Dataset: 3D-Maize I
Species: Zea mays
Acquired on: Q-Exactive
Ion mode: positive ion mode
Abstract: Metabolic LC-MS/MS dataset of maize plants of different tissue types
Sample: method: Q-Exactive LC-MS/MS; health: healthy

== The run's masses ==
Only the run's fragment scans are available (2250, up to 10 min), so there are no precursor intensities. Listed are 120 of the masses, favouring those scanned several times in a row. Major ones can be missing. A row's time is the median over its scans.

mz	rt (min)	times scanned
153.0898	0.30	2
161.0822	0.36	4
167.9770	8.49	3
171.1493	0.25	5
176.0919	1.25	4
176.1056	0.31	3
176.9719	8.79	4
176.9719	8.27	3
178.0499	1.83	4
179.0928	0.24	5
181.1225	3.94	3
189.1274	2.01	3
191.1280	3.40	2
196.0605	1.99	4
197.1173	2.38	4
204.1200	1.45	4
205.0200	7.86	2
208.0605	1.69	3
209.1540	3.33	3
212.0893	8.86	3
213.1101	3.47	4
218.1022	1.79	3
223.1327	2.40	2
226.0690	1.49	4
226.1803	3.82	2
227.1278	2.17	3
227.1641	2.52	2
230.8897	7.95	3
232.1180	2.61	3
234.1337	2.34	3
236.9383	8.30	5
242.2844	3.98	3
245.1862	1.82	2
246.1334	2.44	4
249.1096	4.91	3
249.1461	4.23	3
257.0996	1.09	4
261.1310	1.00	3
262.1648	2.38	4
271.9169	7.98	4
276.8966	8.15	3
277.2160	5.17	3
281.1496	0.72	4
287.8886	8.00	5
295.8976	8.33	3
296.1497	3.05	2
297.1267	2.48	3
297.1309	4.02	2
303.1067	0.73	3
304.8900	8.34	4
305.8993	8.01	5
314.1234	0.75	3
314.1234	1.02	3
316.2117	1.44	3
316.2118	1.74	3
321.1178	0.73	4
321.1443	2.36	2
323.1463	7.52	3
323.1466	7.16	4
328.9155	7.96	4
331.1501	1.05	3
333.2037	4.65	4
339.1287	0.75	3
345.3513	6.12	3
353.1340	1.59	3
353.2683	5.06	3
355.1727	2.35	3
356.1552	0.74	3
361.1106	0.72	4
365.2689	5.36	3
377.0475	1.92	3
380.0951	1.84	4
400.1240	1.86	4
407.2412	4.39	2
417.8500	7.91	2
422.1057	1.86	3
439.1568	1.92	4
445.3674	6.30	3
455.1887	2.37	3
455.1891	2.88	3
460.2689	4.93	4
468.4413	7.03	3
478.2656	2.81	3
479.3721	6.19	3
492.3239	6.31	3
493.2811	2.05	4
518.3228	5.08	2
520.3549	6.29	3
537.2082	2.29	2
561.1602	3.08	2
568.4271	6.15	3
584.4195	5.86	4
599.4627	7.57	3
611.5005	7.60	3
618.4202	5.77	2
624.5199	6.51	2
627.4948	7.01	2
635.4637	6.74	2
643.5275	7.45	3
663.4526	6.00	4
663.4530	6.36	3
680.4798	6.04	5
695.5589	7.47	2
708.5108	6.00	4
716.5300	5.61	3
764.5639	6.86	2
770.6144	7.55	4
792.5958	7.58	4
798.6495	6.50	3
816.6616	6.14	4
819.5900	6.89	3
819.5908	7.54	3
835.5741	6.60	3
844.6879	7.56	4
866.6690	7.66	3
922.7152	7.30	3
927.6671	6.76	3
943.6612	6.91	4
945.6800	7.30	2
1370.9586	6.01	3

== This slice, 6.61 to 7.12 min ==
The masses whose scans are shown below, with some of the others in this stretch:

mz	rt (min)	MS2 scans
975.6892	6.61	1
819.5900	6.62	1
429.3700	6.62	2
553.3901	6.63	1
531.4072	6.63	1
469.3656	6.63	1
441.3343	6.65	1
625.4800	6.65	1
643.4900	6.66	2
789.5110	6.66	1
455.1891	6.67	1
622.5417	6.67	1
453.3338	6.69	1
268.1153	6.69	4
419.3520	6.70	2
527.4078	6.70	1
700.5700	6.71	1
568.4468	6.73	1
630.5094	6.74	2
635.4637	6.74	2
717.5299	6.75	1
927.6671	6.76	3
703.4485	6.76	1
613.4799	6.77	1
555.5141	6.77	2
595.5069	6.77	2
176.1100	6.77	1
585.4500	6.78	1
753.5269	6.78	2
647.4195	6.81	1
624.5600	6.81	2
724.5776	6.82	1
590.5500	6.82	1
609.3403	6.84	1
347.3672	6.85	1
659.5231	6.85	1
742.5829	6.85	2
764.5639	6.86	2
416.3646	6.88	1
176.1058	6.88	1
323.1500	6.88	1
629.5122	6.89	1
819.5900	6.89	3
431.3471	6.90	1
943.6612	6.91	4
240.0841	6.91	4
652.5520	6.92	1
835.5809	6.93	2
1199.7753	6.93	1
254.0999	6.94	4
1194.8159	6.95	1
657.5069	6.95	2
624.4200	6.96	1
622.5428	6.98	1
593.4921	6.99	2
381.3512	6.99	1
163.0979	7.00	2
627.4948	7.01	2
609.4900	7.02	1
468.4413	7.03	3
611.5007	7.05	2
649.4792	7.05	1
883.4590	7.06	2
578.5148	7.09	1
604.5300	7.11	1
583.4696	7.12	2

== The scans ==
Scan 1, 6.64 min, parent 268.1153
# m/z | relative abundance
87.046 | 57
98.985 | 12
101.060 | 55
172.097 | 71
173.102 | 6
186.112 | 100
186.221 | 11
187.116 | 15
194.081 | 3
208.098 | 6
Likely formula C11H19NO5 ([M+Na]+, ion C11H19NNaO5+). Another ion of the same compound would help confirm this.
Fragment ions:
  208.098: C11H14NO3+
  186.112: C9H16NO3+ (loss of C2H3NaO2)
  172.097: C8H14NO3+ (loss of C3H5NaO2)
  101.060: C5H9O2+

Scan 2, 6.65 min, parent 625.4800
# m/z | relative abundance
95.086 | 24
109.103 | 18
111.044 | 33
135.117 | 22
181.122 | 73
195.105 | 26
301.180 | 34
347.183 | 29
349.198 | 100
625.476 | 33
Small ions: 135.117 C10H15+, 111.044 C6H7O2+, 95.086 C7H11+. Tentative formulas, best first: C35H65N2O7+, score 0.12.

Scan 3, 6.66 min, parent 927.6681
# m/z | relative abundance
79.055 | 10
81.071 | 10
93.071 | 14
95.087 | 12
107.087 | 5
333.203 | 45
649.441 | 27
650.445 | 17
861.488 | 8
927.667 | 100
Best ion formula, uncertain: C57H92NaO8+.

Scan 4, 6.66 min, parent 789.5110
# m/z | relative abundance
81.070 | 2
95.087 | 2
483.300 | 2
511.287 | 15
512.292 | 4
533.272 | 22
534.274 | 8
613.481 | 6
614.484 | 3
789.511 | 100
Mass differences fit C6H8O6 to 613.481. Small ions: 81.070 C6H9+.

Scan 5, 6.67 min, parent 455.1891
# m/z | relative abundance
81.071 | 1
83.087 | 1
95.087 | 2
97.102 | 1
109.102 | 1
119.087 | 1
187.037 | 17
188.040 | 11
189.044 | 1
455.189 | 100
[M+Na]+ of C20H32O10; best candidate, uncertain: 1,4,7,14,17,20-hexaoxacyclohexacosane-8,13,21,26-tetrone, O=C1CCCCC(=O)OCCOCCOC(=O)CCCCC(=O)OCCOCCO1. Another ion of the same compound would help confirm this.
Fragment ions:
  455.189: C20H32NaO10+ precursor
  187.037: C9H8NaO3+
  109.102: C8H13+

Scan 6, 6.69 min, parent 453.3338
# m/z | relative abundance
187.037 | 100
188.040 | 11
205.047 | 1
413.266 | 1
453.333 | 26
Best ion formula, uncertain: C28H46NaO3+.
Ranked candidates for C28H46O3 [M+Na]+:
  Cc1c(O)cc2c(c1C=O)OC(C)(CCCC(C)CCCC(C)CCCC(C)C)CC2: 0.11
  Cc1cc(O)c(C=O)c2c1OC(C)(CCCC(C)CCCC(C)CCCC(C)C)CC2: 0.10
  CC(=O)c1c(O)ccc2c1OC(C)(CCCC(C)CCCC(C)CCCC(C)C)CC2: 0.06
  CC(=O)c1cc2c(cc1O)OC(C)(CCCC(C)CCCC(C)CCCC(C)C)CC2: 0.04
  other: 0.69
Fragment ions:
  453.333: C28H46NaO3+ precursor
  187.037: C9H8NaO3+

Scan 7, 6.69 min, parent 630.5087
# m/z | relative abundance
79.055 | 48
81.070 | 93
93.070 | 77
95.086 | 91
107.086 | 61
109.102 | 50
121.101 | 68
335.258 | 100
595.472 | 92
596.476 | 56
[M+NH4]+ of DG 18:3_18:3, C39H64O5 (rule-based lipid annotation).
Fragment ions:
  595.472: C39H63O4+ (loss of H2O + NH3)
  335.258: C21H35O3+
  121.101: C9H13+
  109.102: C8H13+
  107.086: C8H11+
  95.086: C7H11+
  93.070: C7H9+
  81.070: C6H9+
  79.055: C6H7+

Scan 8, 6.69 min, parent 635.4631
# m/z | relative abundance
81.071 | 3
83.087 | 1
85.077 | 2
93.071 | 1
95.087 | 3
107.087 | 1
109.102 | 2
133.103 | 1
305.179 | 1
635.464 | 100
Elutes with scan 7, and together they fit one molecule, C39H64O5, as [M+NH4]+ there and [M+Na]+ here. Without that clue: Best ion formula, uncertain: C34H68O8P+. This scan alone may not settle the call.

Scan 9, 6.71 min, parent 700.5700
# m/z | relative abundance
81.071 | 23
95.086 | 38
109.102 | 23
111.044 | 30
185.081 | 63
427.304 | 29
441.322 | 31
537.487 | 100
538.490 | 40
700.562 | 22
Small ions: 111.044 C6H7O2+, 109.102 C8H13+, 95.086 C7H11+, 81.071 C6H9+.

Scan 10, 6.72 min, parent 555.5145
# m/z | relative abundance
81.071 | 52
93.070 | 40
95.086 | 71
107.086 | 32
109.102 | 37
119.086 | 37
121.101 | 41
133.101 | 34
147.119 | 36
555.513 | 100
Small ions: 133.101 C10H13+, 121.101 C9H13+, 119.086 C9H11+, 109.102 C8H13+, 107.086 C8H11+, 95.086 C7H11+, 93.070 C7H9+.

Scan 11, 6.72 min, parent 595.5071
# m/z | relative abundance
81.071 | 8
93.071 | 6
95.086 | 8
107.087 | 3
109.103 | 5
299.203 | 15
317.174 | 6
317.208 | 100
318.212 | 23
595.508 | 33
Small ions: 95.086 C7H11+, 81.071 C6H9+.

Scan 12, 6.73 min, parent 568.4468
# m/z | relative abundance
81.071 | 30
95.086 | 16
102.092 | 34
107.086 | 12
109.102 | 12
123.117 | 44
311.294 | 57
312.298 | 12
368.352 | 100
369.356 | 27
Small ions: 109.102 C8H13+, 107.086 C8H11+, 102.092 C5H12NO+, 95.086 C7H11+, 81.071 C6H9+.

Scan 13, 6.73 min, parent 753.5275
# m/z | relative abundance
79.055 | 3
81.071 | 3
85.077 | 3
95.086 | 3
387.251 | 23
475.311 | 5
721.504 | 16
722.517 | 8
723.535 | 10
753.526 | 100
Mass differences fit CH4O to 721.504. Small ions: 95.086 C7H11+, 79.055 C6H7+.

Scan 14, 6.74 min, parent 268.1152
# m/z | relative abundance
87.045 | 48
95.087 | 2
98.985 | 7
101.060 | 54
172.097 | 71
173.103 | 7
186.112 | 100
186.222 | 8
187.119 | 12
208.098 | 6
Likely formula C11H19NO5 ([M+Na]+, ion C11H19NNaO5+). Another ion of the same compound would help confirm this.
Fragment ions:
  208.098: C11H14NO3+
  186.112: C9H16NO3+ (loss of C2H3NaO2)
  172.097: C8H14NO3+ (loss of C3H5NaO2)
  101.060: C5H9O2+
  87.045: C4H7O2+

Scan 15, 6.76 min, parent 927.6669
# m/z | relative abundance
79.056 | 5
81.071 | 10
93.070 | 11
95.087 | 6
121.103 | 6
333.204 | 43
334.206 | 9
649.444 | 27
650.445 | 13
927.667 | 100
Best ion formula, uncertain: C57H92NaO8+.
Fragment ions:
  927.667: C57H92NaO8+ precursor
  649.444: C39H62NaO6+
  333.204: C18H30NaO4+
  93.070: C7H9+

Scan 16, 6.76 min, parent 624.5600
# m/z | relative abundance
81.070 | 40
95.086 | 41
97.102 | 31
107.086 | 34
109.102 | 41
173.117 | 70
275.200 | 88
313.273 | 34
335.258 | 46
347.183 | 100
Small ions: 109.102 C8H13+, 107.086 C8H11+, 97.102 C7H13+, 95.086 C7H11+, 81.070 C6H9+.

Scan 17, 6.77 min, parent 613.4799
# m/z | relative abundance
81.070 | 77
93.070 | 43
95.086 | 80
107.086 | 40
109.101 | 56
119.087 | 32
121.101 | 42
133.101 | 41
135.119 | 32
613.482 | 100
Composition C39H65O5+; not identified further. This scan alone may not settle the call.

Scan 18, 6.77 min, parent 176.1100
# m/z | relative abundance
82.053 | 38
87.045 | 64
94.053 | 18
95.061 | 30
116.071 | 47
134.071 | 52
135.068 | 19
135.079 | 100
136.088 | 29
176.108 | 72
No annotation.

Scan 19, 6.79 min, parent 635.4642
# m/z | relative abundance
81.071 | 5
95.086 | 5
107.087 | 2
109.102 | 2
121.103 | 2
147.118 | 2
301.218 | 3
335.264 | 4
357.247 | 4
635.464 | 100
Comes out with scan 7, and together they fit one molecule, C39H64O5, as [M+NH4]+ there and [M+Na]+ here. The ion is then C39H64NaO5+.

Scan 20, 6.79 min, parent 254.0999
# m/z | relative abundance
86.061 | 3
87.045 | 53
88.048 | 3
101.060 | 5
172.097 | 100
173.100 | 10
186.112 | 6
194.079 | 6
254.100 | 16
[M+Na]+ of C10H17NO5; best candidate, uncertain: 2-[acetyl(2-acetyloxyethyl)amino]ethyl acetate, CC(=O)OCCN(CCOC(C)=O)C(C)=O. Class: Carboxylic acids and derivatives.
Ranked candidates for C10H17NO5 [M+Na]+:
  2-[acetyl(2-acetyloxyethyl)amino]ethyl acetate, CC(=O)OCCN(CCOC(C)=O)C(C)=O: 0.65
  other: 0.35
Fragment ions:
  254.100: C10H17NNaO5+ precursor
  194.079: C8H13NNaO3+ (loss of C2H4O2)
  186.112: C9H16NO3+ (loss of CHNaO2)
  172.097: C8H14NO3+ (loss of C2H3NaO2)
  101.060: C5H9O2+
  87.045: C4H7O2+

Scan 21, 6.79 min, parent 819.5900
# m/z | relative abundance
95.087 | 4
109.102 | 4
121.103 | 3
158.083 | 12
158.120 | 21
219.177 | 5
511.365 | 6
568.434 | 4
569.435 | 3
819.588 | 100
Best ion formula, uncertain: C48H84O8P+.

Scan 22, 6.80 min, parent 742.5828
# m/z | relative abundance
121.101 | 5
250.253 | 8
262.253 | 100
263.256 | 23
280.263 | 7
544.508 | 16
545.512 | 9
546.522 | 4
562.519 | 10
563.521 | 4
[M+H]+ of HexCer 36:2;O3, C42H79NO9.
Fragment ions:
  562.519: C36H68NO3+
  545.512: C40H65+
  544.508: C36H66NO2+
  280.263: C18H34NO+
  262.253: C18H32N+
  250.253: C17H32N+
  121.101: C9H13+

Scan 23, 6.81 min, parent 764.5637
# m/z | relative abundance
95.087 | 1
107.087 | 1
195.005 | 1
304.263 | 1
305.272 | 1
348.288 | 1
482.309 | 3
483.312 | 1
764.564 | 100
Appears at about the same time as scan 22, and the two masses fit one molecule, C42H79NO9, as [M+H]+ there and [M+Na]+ here. Likely the lipid HexCer 36:2;O3 (C42H79NO9, [M+Na]+). This scan alone may not settle the call.
Fragment ions:
  764.564: C42H79NNaO9+ precursor
  482.309: C24H45NNaO7+
  348.288: C20H39NNaO2+
  305.272: C20H35NO+•
  304.263: C18H35NNaO+

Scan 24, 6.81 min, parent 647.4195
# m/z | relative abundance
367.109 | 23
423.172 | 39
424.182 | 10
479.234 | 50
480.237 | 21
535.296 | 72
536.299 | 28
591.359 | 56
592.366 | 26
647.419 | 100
Mass differences fit C4H8 to 591.359.

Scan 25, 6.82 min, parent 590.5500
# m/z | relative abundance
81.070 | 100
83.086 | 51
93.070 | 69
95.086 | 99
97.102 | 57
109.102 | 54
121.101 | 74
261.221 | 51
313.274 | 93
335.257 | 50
Tentative formulas, best first: C38H72NO3+, score 0.82. If C38H72NO3+: peaks explained: 313.274 C19H37O3+, 261.221 C18H29O+, 121.101 C9H13+, 109.102 C8H13+, 97.102 C7H13+, 95.086 C7H11+, 93.070 C7H9+, 83.086 C6H11+, 81.070 C6H9+.

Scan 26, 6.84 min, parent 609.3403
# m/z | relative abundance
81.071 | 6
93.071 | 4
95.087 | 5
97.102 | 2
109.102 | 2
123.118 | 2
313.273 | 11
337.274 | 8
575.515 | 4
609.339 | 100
Best ion formula, uncertain: C34H50NaO8+. This scan alone may not settle the call.
Fragment ions:
  609.339: C34H50NaO8+ precursor
  337.274: C21H37O3+
  313.273: C19H37O3+
  109.102: C8H13+
  97.102: C7H13+

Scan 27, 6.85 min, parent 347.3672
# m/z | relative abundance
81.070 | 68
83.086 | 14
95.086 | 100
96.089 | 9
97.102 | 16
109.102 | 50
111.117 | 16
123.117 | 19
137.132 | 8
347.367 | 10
Best ion formula, uncertain: C25H47+.
Fragment ions:
  347.367: C25H47+ precursor
  137.132: C10H17+
  111.117: C8H15+
  109.102: C8H13+
  97.102: C7H13+
  95.086: C7H11+
  83.086: C6H11+
  81.070: C6H9+

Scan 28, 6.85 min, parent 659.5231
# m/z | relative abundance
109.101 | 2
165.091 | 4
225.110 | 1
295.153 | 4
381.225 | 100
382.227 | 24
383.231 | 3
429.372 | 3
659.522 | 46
Tentative formulas, best first: C39H72NaO6+, score 0.09.

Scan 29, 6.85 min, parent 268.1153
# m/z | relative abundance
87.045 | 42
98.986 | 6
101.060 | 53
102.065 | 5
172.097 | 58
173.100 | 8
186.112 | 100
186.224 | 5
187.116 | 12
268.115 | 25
Likely formula C11H19NO5 ([M+Na]+, ion C11H19NNaO5+). Another ion of the same compound would help confirm this.
Fragment ions:
  268.115: C11H19NNaO5+ precursor
  186.112: C9H16NO3+ (loss of C2H3NaO2)
  172.097: C8H14NO3+ (loss of C3H5NaO2)
  101.060: C5H9O2+
  87.045: C4H7O2+

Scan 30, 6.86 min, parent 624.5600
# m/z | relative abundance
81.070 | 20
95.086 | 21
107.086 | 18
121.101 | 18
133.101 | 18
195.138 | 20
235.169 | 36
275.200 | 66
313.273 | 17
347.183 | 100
Small ions: 133.101 C10H13+, 121.101 C9H13+, 107.086 C8H11+, 95.086 C7H11+, 81.070 C6H9+.

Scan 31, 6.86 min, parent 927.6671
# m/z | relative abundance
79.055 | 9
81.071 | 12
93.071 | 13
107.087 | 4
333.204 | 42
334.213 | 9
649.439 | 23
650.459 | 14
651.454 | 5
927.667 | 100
No confident match or formula.

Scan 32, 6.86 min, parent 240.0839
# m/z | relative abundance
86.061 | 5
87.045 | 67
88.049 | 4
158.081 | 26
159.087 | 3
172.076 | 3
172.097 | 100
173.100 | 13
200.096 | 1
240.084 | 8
Likely formula C9H15NO5 ([M+Na]+, ion C9H15NNaO5+). Class: Carboxylic acids and derivatives. Another ion of the same compound would help confirm this.
Fragment ions:
  240.084: C9H15NNaO5+ precursor
  172.097: C8H14NO3+ (loss of CHNaO2)
  158.081: C7H12NO3+ (loss of C2H3NaO2)
  87.045: C4H7O2+
  86.061: C4H8NO+

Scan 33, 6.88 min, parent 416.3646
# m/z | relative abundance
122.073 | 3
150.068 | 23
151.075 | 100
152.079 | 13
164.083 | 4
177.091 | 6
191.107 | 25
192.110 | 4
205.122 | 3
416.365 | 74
Tentative formulas, best first: C24H51NO2P+, score 0.08.

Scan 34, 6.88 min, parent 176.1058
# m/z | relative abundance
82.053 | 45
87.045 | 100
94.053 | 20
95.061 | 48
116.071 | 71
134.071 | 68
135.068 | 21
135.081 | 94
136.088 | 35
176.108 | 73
Best ion formula, uncertain: C11H14NO+.

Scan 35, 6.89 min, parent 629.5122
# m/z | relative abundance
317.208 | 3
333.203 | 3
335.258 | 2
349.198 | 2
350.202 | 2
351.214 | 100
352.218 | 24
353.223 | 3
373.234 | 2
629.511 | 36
Tentative formulas, best first: C35H69N2O7+, score 0.11.

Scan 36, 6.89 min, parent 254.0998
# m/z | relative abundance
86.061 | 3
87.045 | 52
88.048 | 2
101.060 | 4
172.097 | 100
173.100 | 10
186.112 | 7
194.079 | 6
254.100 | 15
[M+Na]+ of C10H17NO5; best candidate, uncertain: 2-[acetyl(2-acetyloxyethyl)amino]ethyl acetate, CC(=O)OCCN(CCOC(C)=O)C(C)=O.
Ranked candidates for C10H17NO5 [M+Na]+:
  2-[acetyl(2-acetyloxyethyl)amino]ethyl acetate, CC(=O)OCCN(CCOC(C)=O)C(C)=O: 0.65
  other: 0.35
Fragment ions:
  254.100: C10H17NNaO5+ precursor
  194.079: C8H13NNaO3+ (loss of C2H4O2)
  186.112: C9H16NO3+ (loss of CHNaO2)
  172.097: C8H14NO3+ (loss of C2H3NaO2)
  101.060: C5H9O2+
  87.045: C4H7O2+

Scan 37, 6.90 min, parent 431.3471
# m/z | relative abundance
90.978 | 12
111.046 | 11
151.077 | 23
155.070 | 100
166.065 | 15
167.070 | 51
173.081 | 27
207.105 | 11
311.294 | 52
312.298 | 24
Tentative formulas, best first: C23H47N2O5+, score 0.15.

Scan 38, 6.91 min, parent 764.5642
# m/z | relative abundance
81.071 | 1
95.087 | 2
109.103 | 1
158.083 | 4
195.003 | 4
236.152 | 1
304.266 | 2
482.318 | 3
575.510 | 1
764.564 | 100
Comes out with scan 22, and the two masses fit one molecule, C42H79NO9, as [M+H]+ there and [M+Na]+ here. The ion is then C42H79NNaO9+.

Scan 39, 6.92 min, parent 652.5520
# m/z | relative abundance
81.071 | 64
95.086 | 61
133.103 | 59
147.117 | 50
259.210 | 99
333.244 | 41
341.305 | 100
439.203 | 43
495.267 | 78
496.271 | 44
Best ion formula, uncertain: C39H74NO6+. Another ion of the same compound would help confirm this. Some main peaks are unassigned, so the spectrum may be mixed.

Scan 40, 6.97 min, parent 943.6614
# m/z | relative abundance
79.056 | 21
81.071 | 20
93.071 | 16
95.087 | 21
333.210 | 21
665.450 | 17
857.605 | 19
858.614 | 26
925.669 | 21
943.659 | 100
Not annotated.

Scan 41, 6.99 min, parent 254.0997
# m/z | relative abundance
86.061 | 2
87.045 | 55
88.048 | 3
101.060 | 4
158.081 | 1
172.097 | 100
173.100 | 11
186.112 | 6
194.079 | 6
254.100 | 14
[M+Na]+ of C10H17NO5; best candidate, uncertain: 2-[acetyl(2-acetyloxyethyl)amino]ethyl acetate, CC(=O)OCCN(CCOC(C)=O)C(C)=O.
Ranked candidates for C10H17NO5 [M+Na]+:
  2-[acetyl(2-acetyloxyethyl)amino]ethyl acetate, CC(=O)OCCN(CCOC(C)=O)C(C)=O: 0.65
  other: 0.35
Fragment ions:
  254.100: C10H17NNaO5+ precursor
  194.079: C8H13NNaO3+ (loss of C2H4O2)
  186.112: C9H16NO3+ (loss of CHNaO2)
  172.097: C8H14NO3+ (loss of C2H3NaO2)
  87.045: C4H7O2+

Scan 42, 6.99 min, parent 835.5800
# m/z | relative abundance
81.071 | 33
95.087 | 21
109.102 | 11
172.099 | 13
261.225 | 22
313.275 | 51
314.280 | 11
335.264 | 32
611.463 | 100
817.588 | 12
Small ions: 109.102 C8H13+.

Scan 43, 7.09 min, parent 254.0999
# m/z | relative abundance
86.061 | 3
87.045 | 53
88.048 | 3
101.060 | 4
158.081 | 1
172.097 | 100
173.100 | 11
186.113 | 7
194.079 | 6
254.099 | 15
[M+Na]+ of C10H17NO5; best candidate, uncertain: 2-[acetyl(2-acetyloxyethyl)amino]ethyl acetate, CC(=O)OCCN(CCOC(C)=O)C(C)=O. Class: Carboxylic acids and derivatives.
Ranked candidates for C10H17NO5 [M+Na]+:
  2-[acetyl(2-acetyloxyethyl)amino]ethyl acetate, CC(=O)OCCN(CCOC(C)=O)C(C)=O: 0.65
  other: 0.35
Fragment ions:
  254.099: C10H17NNaO5+ precursor
  194.079: C8H13NNaO3+ (loss of C2H4O2)
  186.113: C9H16NO3+ (loss of CHNaO2)
  172.097: C8H14NO3+ (loss of C2H3NaO2)
  101.060: C5H9O2+
  87.045: C4H7O2+

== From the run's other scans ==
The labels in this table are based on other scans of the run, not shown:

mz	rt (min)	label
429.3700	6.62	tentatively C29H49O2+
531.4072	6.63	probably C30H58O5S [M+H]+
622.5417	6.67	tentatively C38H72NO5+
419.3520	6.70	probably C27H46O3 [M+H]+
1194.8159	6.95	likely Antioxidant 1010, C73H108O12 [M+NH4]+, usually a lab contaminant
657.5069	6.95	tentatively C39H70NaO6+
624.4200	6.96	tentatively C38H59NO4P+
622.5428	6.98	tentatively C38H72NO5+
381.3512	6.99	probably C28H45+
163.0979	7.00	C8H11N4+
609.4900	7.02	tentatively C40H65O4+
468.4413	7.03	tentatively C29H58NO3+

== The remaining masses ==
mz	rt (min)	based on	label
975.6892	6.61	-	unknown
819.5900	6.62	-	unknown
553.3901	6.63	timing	probably [M+Na]+ of the molecule that gives 531.4072 (C30H58O5S)
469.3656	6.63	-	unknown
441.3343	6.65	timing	probably [M+Na]+ of the molecule that gives 419.3520 (C27H46O3)
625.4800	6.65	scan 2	unknown
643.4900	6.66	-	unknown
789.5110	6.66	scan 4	unknown
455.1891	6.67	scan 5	tentatively 1,4,7,14,17,20-hexaoxacyclohexacosane-8,13,21,26-tetrone, C20H32O10 [M+Na]+, usually a lab contaminant
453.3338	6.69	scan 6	tentatively C28H46NaO3+
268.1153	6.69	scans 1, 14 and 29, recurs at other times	probably C11H19NO5 [M+Na]+ (perhaps background, or a peak's tail)
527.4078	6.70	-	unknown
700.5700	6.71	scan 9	unknown
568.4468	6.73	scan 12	unknown
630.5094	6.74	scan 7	DG 18:3_18:3, C39H64O5 [M+NH4]+
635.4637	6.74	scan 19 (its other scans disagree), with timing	probably [M+Na]+ of the molecule that gives 630.5094 (DG 18:3_18:3)
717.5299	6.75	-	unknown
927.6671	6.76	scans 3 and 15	tentatively C57H92NaO8+
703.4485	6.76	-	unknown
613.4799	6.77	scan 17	probably C39H65O5+
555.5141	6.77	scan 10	unknown
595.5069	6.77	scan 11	unknown
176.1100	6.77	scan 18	unknown
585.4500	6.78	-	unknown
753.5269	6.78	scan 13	unknown
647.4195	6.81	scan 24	unknown
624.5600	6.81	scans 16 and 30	unknown
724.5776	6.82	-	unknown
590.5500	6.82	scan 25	unknown
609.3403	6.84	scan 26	tentatively C34H50NaO8+
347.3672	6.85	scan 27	tentatively C25H47+
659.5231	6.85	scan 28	unknown
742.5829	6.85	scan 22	HexCer 36:2;O3, C42H79NO9 [M+H]+
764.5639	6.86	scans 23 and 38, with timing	probably [M+Na]+ of the molecule that gives 742.5829 (HexCer 36:2;O3)
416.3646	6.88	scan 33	unknown
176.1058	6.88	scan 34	tentatively C11H14NO+
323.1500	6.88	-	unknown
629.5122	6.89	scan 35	unknown
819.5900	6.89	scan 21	tentatively C48H84O8P+
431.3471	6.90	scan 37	unknown
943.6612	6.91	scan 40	unknown
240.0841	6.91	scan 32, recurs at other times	probably C9H15NO5 [M+Na]+ (perhaps background, or a peak's tail)
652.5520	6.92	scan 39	tentatively C39H74NO6+ (the spectrum may be mixed)
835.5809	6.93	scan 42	unknown
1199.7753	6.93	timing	probably [M+Na]+ of the molecule that gives 1194.8159 (likely Antioxidant 1010), usually a lab contaminant
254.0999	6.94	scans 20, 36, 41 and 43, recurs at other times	tentatively 2-[acetyl(2-acetyloxyethyl)amino]ethyl acetate, C10H17NO5 [M+Na]+, usually a lab contaminant (perhaps background, or a peak's tail)
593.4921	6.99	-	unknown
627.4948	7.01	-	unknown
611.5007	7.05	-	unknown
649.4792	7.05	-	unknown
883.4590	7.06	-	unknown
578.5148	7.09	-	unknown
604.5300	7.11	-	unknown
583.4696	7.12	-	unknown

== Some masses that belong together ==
- At 6.63 min, 2 masses probably come from one molecule, C30H58O5S: 531.4072 [M+H]+ and 553.3901 [M+Na]+.
- At 6.70 min, 2 masses probably come from one molecule, C27H46O3: 419.3520 [M+H]+ and 441.3343 [M+Na]+.
- At 6.74 min, 2 masses probably come from one molecule, DG 18:3_18:3 (C39H64O5): 630.5094 [M+NH4]+ and 635.4637 [M+Na]+.
- At 6.85 min, 2 masses probably come from one molecule, HexCer 36:2;O3 (C42H79NO9): 742.5829 [M+H]+ and 764.5639 [M+Na]+.
- At 6.95 min, 2 masses probably come from one molecule, likely Antioxidant 1010 (C73H108O12), usually a lab contaminant: 1194.8159 [M+NH4]+ and 1199.7753 [M+Na]+.